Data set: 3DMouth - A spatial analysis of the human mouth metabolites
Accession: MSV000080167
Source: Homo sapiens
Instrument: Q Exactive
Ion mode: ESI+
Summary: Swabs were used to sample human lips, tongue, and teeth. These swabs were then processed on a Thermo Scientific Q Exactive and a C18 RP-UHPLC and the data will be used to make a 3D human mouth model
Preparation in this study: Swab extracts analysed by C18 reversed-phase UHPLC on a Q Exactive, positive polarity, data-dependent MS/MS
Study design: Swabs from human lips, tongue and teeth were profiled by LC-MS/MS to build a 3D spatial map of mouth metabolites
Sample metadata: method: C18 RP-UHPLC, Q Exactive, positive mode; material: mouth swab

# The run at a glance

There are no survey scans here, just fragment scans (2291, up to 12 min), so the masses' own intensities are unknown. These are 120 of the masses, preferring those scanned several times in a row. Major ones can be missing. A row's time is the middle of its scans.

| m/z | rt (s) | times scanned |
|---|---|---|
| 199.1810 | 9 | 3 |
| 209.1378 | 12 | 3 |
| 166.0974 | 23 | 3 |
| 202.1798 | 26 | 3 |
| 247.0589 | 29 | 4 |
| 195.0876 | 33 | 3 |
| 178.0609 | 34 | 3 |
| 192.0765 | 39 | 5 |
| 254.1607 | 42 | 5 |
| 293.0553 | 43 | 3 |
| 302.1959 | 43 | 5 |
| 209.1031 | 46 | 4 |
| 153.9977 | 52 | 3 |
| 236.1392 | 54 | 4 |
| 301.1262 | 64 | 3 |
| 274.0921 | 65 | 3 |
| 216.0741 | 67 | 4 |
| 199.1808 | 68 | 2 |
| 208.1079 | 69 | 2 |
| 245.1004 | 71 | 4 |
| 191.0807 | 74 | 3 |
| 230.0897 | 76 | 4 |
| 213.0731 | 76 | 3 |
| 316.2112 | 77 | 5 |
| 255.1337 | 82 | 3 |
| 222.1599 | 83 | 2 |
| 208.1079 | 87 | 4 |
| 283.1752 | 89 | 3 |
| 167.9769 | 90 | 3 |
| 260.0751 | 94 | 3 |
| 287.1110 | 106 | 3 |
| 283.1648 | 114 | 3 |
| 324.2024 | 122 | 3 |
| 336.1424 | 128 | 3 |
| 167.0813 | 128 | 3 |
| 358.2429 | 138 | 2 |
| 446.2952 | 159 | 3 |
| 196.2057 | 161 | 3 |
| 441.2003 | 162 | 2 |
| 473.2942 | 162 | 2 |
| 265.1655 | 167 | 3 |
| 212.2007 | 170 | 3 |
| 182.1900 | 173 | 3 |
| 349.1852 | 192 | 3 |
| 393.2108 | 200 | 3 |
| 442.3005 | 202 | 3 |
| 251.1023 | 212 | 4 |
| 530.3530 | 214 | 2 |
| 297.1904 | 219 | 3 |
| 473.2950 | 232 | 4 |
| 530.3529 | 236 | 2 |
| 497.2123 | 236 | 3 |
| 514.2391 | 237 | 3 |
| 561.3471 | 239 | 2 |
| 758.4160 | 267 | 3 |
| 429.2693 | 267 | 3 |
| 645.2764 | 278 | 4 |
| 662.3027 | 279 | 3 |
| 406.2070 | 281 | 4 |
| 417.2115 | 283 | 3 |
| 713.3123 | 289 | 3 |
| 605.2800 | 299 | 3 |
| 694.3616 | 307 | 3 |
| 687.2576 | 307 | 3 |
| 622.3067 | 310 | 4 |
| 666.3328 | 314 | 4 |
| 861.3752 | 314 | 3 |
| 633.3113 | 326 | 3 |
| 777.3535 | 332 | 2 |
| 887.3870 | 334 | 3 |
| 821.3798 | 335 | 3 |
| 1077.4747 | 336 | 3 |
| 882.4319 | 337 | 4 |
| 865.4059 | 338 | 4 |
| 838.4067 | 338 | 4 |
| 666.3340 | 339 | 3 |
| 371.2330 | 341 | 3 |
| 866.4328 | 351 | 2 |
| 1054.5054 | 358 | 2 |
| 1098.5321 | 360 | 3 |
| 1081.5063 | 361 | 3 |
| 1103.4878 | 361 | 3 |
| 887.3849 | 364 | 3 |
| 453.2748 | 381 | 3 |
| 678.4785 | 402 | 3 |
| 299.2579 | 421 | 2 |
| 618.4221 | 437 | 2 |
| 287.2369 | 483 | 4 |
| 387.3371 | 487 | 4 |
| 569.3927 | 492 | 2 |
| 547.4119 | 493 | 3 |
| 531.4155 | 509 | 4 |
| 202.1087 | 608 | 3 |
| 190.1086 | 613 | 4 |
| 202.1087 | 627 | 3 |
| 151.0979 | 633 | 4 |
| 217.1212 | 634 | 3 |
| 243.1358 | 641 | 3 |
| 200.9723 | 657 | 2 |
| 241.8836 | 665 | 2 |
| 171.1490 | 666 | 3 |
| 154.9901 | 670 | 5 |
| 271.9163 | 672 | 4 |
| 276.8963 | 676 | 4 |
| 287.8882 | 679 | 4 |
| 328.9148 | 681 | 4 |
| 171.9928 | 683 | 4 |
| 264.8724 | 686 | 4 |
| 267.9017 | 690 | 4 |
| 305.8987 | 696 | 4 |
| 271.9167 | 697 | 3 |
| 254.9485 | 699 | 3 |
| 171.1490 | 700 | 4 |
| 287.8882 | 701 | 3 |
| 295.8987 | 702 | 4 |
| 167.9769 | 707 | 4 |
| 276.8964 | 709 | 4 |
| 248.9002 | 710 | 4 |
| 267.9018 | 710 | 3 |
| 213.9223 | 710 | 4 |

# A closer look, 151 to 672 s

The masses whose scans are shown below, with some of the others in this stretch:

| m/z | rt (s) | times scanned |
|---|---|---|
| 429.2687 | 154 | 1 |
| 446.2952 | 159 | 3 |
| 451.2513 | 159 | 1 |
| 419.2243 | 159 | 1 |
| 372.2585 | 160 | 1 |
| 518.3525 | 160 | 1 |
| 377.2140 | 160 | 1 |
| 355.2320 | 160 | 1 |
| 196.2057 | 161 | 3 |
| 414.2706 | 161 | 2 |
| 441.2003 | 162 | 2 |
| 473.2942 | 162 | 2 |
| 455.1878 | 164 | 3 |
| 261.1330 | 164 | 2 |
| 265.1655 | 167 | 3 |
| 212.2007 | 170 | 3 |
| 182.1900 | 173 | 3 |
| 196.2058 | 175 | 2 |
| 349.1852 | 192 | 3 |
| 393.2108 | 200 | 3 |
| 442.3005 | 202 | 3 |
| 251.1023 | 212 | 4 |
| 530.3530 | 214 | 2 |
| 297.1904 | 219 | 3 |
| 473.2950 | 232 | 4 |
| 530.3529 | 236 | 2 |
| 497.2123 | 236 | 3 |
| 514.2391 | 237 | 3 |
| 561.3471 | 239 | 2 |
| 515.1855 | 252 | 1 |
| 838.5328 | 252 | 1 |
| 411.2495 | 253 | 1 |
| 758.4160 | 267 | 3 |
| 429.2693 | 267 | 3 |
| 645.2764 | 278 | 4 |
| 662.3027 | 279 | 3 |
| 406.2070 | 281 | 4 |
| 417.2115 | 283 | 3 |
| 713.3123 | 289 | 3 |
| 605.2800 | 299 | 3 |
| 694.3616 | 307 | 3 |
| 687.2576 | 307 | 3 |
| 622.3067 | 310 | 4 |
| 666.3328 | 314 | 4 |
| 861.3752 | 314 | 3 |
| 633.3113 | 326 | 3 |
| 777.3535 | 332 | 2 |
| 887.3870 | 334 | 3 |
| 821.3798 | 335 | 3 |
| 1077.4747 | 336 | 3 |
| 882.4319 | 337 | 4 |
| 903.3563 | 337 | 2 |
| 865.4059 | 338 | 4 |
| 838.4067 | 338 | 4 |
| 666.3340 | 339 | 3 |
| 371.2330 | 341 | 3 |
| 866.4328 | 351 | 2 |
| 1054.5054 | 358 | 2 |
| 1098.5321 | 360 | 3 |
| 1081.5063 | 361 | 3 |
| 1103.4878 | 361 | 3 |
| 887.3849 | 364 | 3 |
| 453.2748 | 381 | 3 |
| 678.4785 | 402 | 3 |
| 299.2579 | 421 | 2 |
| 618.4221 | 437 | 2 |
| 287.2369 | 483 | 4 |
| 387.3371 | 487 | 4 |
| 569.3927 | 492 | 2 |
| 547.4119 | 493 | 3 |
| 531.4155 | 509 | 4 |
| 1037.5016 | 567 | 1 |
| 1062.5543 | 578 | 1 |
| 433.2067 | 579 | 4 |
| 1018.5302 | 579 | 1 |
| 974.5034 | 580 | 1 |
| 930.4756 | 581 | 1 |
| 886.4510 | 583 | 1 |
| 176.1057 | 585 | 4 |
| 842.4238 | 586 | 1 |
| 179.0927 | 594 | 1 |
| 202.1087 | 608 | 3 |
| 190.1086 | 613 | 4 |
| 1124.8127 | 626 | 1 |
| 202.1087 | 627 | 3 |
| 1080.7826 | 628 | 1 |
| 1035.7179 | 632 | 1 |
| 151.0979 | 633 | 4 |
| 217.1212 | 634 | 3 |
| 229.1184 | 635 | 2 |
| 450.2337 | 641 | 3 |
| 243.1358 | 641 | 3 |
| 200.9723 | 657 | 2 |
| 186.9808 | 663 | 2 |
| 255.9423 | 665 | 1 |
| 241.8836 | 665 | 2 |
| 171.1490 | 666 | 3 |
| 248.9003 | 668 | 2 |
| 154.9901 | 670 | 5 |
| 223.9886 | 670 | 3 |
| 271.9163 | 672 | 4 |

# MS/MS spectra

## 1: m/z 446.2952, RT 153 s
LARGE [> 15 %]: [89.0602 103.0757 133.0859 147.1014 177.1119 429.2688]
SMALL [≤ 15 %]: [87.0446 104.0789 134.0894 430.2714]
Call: Likely nonaethylene glycol monomethyl ether, COCCOCCOCCOCCOCCOCCOCCOCCOCCO (C19H40O10, [M+NH4]+).
Possible structures for C19H40O10 [M+NH4]+ (probability): nonaethylene glycol monomethyl ether, COCCOCCOCCOCCOCCOCCOCCOCCOCCO 73%; other 27%

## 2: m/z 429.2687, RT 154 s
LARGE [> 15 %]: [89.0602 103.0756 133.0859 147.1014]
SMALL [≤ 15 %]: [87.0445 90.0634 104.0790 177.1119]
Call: Appears at about the same time as scan 1, and the two masses fit one molecule, C19H40O10, as [M+NH4]+ there and [M+H]+ here. Likely nonaethylene glycol monomethyl ether, COCCOCCOCCOCCOCCOCCOCCOCCOCCO (C19H40O10, [M+H]+). Likely class: Organooxygen compounds.
Possible structures for C19H40O10 [M+H]+ (probability): nonaethylene glycol monomethyl ether, COCCOCCOCCOCCOCCOCCOCCOCCOCCO 76%; other 24%

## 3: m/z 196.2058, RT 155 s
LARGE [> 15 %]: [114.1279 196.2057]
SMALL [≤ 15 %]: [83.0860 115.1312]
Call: Likely N,N-Dicyclohexylmethylamine, CN(C1CCCCC1)C1CCCCC1 (C13H25N, [M+H]+). Likely class: Organonitrogen compounds.
Possible structures for C13H25N [M+H]+ (probability): N,N-Dicyclohexylmethylamine, CN(C1CCCCC1)C1CCCCC1 88%; N-hept-6-enylcyclohexanamine, C=CCCCCCNC1CCCCC1 5%; other 7%

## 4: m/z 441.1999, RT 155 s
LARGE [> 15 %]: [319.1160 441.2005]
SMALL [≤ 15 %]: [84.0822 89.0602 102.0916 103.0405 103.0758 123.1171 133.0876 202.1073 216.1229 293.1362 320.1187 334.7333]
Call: Likely formula C23H26N6O2 ([M+Na]+, ion C23H26N6NaO2+). This ion alone may not settle the call.

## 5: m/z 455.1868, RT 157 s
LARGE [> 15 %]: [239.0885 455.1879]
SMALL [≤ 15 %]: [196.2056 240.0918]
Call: Tentative composition C20H32NaO10+. This ion alone may not settle the call.

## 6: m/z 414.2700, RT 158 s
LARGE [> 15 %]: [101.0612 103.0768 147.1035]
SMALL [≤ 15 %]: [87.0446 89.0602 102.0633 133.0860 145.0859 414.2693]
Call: Tentative composition C18H40NO9+. This ion alone may not settle the call.

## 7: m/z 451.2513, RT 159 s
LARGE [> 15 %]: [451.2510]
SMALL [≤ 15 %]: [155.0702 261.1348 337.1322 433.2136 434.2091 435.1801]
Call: Appears at about the same time as scan 1, and together they fit one molecule, C19H40O10, as [M+NH4]+ there and [M+Na]+ here. That would make the ion C19H40NaO10+.

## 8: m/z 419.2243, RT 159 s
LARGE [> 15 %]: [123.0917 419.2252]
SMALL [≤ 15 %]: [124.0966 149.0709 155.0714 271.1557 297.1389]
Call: The ion is C18H36NaO9+. This ion alone may not settle the call.

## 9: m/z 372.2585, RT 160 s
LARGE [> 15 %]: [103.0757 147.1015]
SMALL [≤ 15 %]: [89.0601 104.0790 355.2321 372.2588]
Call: Likely COCCOCCOCCOCCOCCOCCOCCOC (C16H34O8, [M+NH4]+).
Possible structures for C16H34O8 [M+NH4]+ (probability): COCCOCCOCCOCCOCCOCCOCCOC 80%; other 20%

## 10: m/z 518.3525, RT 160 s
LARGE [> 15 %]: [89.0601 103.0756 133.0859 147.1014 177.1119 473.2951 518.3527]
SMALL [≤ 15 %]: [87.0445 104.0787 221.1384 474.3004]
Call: Neutral losses: C2H7N to 473.2951. Low-mass fragments fit 103.0756 C5H11O2+, 89.0601 C4H9O2+, 87.0445 C4H7O2+. Possible markers: 89.0601 (polyethylene glycol unit).

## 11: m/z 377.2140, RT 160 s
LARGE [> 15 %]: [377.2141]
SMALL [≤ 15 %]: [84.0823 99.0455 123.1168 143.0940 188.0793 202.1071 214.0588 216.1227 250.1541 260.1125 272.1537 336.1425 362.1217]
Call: Appears at about the same time as scan 9, and together they fit one molecule, C16H34O8, as [M+NH4]+ there and [M+Na]+ here. So this ion is probably C16H34NaO8+.

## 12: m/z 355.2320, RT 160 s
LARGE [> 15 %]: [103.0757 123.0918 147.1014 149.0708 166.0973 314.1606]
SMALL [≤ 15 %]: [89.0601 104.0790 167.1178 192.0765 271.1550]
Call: Comes out with scan 9, and together they fit one molecule, C16H34O8, as [M+NH4]+ there and [M+H]+ here. The ion is then C16H35O8+.

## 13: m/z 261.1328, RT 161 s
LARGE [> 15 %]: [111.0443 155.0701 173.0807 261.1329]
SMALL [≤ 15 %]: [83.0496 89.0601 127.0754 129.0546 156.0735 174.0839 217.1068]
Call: Likely magnesium adduct ion: MgC12H19N3O2+.

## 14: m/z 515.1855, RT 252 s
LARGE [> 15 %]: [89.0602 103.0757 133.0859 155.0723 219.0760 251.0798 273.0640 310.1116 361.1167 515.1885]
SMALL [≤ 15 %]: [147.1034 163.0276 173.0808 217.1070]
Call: Low-mass fragments fit 103.0757 C5H11O2+, 89.0602 C4H9O2+. Possible markers: 89.0602 (polyethylene glycol unit).

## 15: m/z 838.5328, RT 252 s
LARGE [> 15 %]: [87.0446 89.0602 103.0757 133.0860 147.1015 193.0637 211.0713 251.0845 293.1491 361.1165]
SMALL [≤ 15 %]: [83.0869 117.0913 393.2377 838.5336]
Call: Tentative composition C38H80NO18+. This scan alone may not settle the call.

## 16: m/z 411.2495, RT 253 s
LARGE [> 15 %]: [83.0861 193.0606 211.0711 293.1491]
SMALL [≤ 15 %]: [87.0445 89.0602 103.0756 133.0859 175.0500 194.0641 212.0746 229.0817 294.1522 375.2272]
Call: Formula candidates: C21H35N2O6+, score 0.56. Top candidate: [M+H]+ of C21H34N2O6. Low-mass fragments fit 103.0756 C5H11O2+, 89.0602 C4H9O2+, 87.0445 C4H7O2+, 83.0861 C6H11+.

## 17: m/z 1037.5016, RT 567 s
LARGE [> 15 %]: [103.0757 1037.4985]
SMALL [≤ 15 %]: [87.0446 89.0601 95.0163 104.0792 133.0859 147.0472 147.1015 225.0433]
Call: Low-mass fragments fit 103.0757 C5H11O2+, 89.0601 C4H9O2+.

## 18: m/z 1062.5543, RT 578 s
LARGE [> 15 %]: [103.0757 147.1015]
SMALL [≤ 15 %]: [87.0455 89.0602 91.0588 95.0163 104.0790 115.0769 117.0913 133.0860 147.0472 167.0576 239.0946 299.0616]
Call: Low-mass fragments fit 103.0757 C5H11O2+, 89.0602 C4H9O2+.

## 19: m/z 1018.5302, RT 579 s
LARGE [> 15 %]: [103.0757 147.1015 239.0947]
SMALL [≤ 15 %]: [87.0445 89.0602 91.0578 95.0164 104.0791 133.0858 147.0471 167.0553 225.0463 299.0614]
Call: Low-mass fragments fit 103.0757 C5H11O2+, 89.0602 C4H9O2+, 87.0445 C4H7O2+.

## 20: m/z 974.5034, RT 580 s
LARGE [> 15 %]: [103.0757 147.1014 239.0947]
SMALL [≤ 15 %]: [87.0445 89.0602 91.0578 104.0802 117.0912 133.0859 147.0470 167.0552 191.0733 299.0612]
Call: Low-mass fragments fit 103.0757 C5H11O2+, 89.0602 C4H9O2+.

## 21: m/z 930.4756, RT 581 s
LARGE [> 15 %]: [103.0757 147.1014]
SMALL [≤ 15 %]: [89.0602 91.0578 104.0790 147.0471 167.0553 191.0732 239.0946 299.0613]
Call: Low-mass fragments fit 103.0757 C5H11O2+, 89.0602 C4H9O2+.

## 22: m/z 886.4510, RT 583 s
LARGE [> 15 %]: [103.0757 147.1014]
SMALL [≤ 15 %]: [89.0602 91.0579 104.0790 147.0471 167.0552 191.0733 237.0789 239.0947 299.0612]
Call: Low-mass fragments fit 103.0757 C5H11O2+, 89.0602 C4H9O2+.

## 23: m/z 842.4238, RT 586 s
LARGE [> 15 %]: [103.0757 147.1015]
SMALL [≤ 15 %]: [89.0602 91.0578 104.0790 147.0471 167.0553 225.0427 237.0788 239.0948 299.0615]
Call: Low-mass fragments fit 103.0757 C5H11O2+, 89.0602 C4H9O2+.

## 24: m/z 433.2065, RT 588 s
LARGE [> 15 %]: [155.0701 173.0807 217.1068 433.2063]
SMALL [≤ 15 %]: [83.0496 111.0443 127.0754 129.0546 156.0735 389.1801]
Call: Tentatively 1,4,7,14,17,20-hexaoxacyclohexacosane-8,13,21,26-tetrone, O=C1CCCCC(=O)OCCOCCOC(=O)CCCCC(=O)OCCOCCO1 (C20H32O10, [M+H]+).
Possible structures for C20H32O10 [M+H]+ (probability): 1,4,7,14,17,20-hexaoxacyclohexacosane-8,13,21,26-tetrone, O=C1CCCCC(=O)OCCOCCOC(=O)CCCCC(=O)OCCOCCO1 67%; other 33%

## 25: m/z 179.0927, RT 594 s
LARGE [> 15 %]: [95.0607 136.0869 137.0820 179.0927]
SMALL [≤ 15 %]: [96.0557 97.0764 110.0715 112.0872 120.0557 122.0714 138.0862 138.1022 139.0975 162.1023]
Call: Likely formula C8H10N4O ([M+H]+, ion C8H11N4O+).

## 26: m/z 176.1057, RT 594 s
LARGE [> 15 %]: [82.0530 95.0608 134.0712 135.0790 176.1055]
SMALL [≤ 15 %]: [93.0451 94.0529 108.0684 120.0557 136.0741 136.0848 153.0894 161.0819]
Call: Low-mass fragments fit 134.0712 C7H8N3+, 120.0557 C6H6N3+.

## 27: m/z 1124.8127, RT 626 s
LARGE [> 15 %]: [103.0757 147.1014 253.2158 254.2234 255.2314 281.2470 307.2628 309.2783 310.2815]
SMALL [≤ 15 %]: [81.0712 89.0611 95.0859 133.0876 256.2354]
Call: Low-mass fragments fit 103.0757 C5H11O2+, 95.0859 C7H11+.

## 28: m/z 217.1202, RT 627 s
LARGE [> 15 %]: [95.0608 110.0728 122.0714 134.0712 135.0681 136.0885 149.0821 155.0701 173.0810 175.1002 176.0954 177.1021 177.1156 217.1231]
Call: Low-mass fragments fit 134.0712 C7H8N3+, 122.0714 C6H8N3+, 95.0608 C5H7N2+.

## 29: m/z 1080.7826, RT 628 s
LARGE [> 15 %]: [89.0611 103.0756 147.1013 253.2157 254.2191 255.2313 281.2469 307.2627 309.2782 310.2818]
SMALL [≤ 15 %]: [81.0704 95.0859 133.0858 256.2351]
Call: Low-mass fragments fit 103.0756 C5H11O2+, 95.0859 C7H11+, 81.0704 C6H9+.

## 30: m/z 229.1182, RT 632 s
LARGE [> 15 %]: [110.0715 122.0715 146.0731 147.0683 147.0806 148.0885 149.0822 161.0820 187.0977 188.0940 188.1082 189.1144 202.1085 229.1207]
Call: Tentative composition C11H13N6+.

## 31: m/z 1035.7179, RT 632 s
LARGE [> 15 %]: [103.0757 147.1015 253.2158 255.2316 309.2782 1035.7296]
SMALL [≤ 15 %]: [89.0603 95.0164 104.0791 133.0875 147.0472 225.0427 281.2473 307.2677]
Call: Low-mass fragments fit 103.0757 C5H11O2+, 89.0603 C4H9O2+.

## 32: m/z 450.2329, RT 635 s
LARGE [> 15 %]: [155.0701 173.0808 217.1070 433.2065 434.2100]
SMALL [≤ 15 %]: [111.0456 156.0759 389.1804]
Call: Likely 1,4,7,14,17,20-hexaoxacyclohexacosane-8,13,21,26-tetrone, O=C1CCCCC(=O)OCCOCCOC(=O)CCCCC(=O)OCCOCCO1 (C20H32O10, [M+NH4]+).
Possible structures for C20H32O10 [M+NH4]+ (probability): 1,4,7,14,17,20-hexaoxacyclohexacosane-8,13,21,26-tetrone, O=C1CCCCC(=O)OCCOCCOC(=O)CCCCC(=O)OCCOCCO1 74%; other 26%

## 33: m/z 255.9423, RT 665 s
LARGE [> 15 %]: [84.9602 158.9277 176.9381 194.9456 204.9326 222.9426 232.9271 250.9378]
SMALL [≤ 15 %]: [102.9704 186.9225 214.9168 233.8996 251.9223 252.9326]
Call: Likely inorganic or metal-containing ion.

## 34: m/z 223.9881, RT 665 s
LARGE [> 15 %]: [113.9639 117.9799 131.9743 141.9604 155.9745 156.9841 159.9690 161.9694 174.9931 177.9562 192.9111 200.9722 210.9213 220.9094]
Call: Likely inorganic or metal-containing ion.

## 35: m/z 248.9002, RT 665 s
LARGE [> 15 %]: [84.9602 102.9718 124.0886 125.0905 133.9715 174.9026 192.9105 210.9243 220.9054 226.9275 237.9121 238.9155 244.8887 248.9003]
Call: Likely inorganic or metal-containing ion.

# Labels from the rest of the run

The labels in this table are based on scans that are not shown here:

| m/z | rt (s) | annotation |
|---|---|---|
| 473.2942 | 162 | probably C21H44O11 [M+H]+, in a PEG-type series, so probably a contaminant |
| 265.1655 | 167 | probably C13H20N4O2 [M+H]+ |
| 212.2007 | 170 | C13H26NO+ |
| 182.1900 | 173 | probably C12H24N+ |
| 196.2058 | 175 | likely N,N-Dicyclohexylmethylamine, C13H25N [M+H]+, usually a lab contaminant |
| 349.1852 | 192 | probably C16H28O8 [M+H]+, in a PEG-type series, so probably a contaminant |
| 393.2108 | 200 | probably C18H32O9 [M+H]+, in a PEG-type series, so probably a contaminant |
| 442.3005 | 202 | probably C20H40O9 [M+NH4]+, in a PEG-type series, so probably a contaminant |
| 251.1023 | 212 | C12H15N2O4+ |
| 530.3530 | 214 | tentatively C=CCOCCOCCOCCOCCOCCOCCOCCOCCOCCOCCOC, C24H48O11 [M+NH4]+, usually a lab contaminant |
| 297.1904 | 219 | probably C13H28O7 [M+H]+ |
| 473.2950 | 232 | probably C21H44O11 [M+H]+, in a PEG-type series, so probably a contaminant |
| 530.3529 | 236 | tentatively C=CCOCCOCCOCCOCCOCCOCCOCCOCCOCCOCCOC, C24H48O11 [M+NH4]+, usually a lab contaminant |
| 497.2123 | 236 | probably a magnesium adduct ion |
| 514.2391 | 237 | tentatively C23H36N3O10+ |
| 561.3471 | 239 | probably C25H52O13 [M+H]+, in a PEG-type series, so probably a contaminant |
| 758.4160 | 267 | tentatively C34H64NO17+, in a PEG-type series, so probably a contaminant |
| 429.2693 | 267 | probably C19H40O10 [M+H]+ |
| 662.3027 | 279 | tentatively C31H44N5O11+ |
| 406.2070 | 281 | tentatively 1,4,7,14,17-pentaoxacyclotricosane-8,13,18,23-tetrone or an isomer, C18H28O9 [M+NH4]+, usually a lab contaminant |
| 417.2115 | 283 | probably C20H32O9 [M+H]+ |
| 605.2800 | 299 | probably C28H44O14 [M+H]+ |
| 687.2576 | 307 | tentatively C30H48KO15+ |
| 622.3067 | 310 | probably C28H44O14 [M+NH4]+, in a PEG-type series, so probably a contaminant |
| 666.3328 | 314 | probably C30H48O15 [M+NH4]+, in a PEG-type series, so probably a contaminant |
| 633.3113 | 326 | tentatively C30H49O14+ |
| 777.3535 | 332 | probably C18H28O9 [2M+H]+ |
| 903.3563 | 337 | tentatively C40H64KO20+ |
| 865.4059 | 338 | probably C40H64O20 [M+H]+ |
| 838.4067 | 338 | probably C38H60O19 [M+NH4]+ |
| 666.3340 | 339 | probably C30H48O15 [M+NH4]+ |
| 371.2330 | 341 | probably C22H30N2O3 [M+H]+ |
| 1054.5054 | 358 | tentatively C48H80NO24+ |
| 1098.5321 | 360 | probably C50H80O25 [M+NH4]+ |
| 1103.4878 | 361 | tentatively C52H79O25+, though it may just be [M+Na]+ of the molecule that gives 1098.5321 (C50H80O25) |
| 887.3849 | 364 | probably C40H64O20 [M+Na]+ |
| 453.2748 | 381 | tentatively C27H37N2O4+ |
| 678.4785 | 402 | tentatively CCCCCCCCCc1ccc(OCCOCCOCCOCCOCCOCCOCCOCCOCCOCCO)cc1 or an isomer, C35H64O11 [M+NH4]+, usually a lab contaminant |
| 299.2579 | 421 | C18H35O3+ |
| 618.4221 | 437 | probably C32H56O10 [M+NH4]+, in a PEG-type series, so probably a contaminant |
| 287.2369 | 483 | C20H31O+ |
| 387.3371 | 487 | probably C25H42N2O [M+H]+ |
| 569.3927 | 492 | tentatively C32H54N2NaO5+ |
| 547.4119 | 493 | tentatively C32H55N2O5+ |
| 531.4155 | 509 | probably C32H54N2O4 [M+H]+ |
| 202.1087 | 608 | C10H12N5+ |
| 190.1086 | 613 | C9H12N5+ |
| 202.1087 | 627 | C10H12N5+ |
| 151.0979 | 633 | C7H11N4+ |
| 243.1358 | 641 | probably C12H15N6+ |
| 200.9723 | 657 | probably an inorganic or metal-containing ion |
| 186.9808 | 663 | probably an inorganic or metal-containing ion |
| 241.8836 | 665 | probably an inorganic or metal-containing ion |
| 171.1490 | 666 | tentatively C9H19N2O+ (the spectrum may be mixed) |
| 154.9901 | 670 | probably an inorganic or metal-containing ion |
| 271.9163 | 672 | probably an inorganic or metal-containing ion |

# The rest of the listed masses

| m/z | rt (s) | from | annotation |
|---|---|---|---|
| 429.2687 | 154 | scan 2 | likely nonaethylene glycol monomethyl ether, C19H40O10 [M+H]+, usually a lab contaminant |
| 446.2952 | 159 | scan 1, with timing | probably [M+NH4]+ of the molecule that gives 429.2687 (likely nonaethylene glycol monomethyl ether), usually a lab contaminant |
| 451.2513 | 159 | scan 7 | probably C19H40NaO10+ |
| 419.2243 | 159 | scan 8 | probably C18H36NaO9+ |
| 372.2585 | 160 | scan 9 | likely COCCOCCOCCOCCOCCOCCOCCOC, C16H34O8 [M+NH4]+, usually a lab contaminant |
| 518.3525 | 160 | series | likely an ethoxylated polymer, in a series with steps of C2H4O |
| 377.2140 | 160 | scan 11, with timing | probably [M+Na]+ of the molecule that gives 372.2585 (likely COCCOCCOCCOCCOCCOCCOCCOC), usually a lab contaminant |
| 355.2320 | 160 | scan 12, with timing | probably [M+H]+ of the molecule that gives 372.2585 (likely COCCOCCOCCOCCOCCOCCOCCOC), usually a lab contaminant |
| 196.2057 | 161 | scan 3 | likely N,N-Dicyclohexylmethylamine, C13H25N [M+H]+, usually a lab contaminant |
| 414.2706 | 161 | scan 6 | tentatively C18H40NO9+ |
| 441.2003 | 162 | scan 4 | probably C23H26N6O2 [M+Na]+ |
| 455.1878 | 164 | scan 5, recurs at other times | tentatively C20H32NaO10+ (perhaps background, or a peak's tail) |
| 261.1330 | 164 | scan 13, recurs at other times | probably a magnesium adduct ion (perhaps background, or a peak's tail) |
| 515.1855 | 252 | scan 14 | unknown |
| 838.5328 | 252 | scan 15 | tentatively C38H80NO18+, in a PEG-type series, so probably a contaminant |
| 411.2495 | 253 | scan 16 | unknown |
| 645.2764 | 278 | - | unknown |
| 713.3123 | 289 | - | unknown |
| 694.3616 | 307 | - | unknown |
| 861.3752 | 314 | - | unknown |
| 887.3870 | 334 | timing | probably [M+Na]+ of the molecule that gives 865.4059 (C40H64O20) |
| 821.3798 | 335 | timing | probably [M+H]+ of the molecule that gives 838.4067 (C38H60O19) |
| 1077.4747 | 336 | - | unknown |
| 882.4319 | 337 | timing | probably [M+NH4]+ of the molecule that gives 865.4059 (C40H64O20) |
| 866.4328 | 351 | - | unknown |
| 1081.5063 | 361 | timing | probably [M+H]+ of the molecule that gives 1098.5321 (C50H80O25) |
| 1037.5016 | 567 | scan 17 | unknown |
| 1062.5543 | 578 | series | likely an ethoxylated polymer, in a series with steps of C2H4O |
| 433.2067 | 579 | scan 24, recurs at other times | tentatively 1,4,7,14,17,20-hexaoxacyclohexacosane-8,13,21,26-tetrone, C20H32O10 [M+H]+, usually a lab contaminant (perhaps background, or a peak's tail) |
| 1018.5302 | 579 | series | likely an ethoxylated polymer, in a series with steps of C2H4O |
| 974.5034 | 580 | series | likely an ethoxylated polymer, in a series with steps of C2H4O |
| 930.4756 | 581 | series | likely an ethoxylated polymer, in a series with steps of C2H4O |
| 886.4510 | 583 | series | likely an ethoxylated polymer, in a series with steps of C2H4O |
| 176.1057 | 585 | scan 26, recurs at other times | unknown (perhaps background, or a peak's tail) |
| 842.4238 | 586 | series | likely an ethoxylated polymer, in a series with steps of C2H4O |
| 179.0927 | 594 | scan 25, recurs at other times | probably C8H10N4O [M+H]+ (perhaps background, or a peak's tail) |
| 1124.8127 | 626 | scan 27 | unknown |
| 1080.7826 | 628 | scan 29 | unknown |
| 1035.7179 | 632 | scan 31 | unknown |
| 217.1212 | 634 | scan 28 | unknown |
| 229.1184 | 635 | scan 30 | tentatively C11H13N6+ |
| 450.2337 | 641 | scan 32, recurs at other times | likely 1,4,7,14,17,20-hexaoxacyclohexacosane-8,13,21,26-tetrone, C20H32O10 [M+NH4]+, usually a lab contaminant (perhaps background, or a peak's tail) |
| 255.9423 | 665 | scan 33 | probably an inorganic or metal-containing ion |
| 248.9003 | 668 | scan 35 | probably an inorganic or metal-containing ion |
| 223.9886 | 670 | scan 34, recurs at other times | probably an inorganic or metal-containing ion (perhaps background, or a peak's tail) |

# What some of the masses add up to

- At 154 s, 2 masses probably come from one molecule, likely nonaethylene glycol monomethyl ether (C19H40O10), usually a lab contaminant: 429.2687 [M+H]+ and 446.2952 [M+NH4]+.
- At 160 s, 3 masses probably come from one molecule, likely COCCOCCOCCOCCOCCOCCOCCOC (C16H34O8), usually a lab contaminant: 372.2585 [M+NH4]+, 355.2320 [M+H]+ and 377.2140 [M+Na]+.
- At 338 s, 3 masses probably come from one molecule, C40H64O20: 865.4059 [M+H]+, 887.3870 [M+Na]+ and 882.4319 [M+NH4]+.
- At 338 s, 2 masses probably come from one molecule, C38H60O19: 838.4067 [M+NH4]+ and 821.3798 [M+H]+.
- At 360 s, 2 masses probably come from one molecule, C50H80O25: 1098.5321 [M+NH4]+ and 1081.5063 [M+H]+.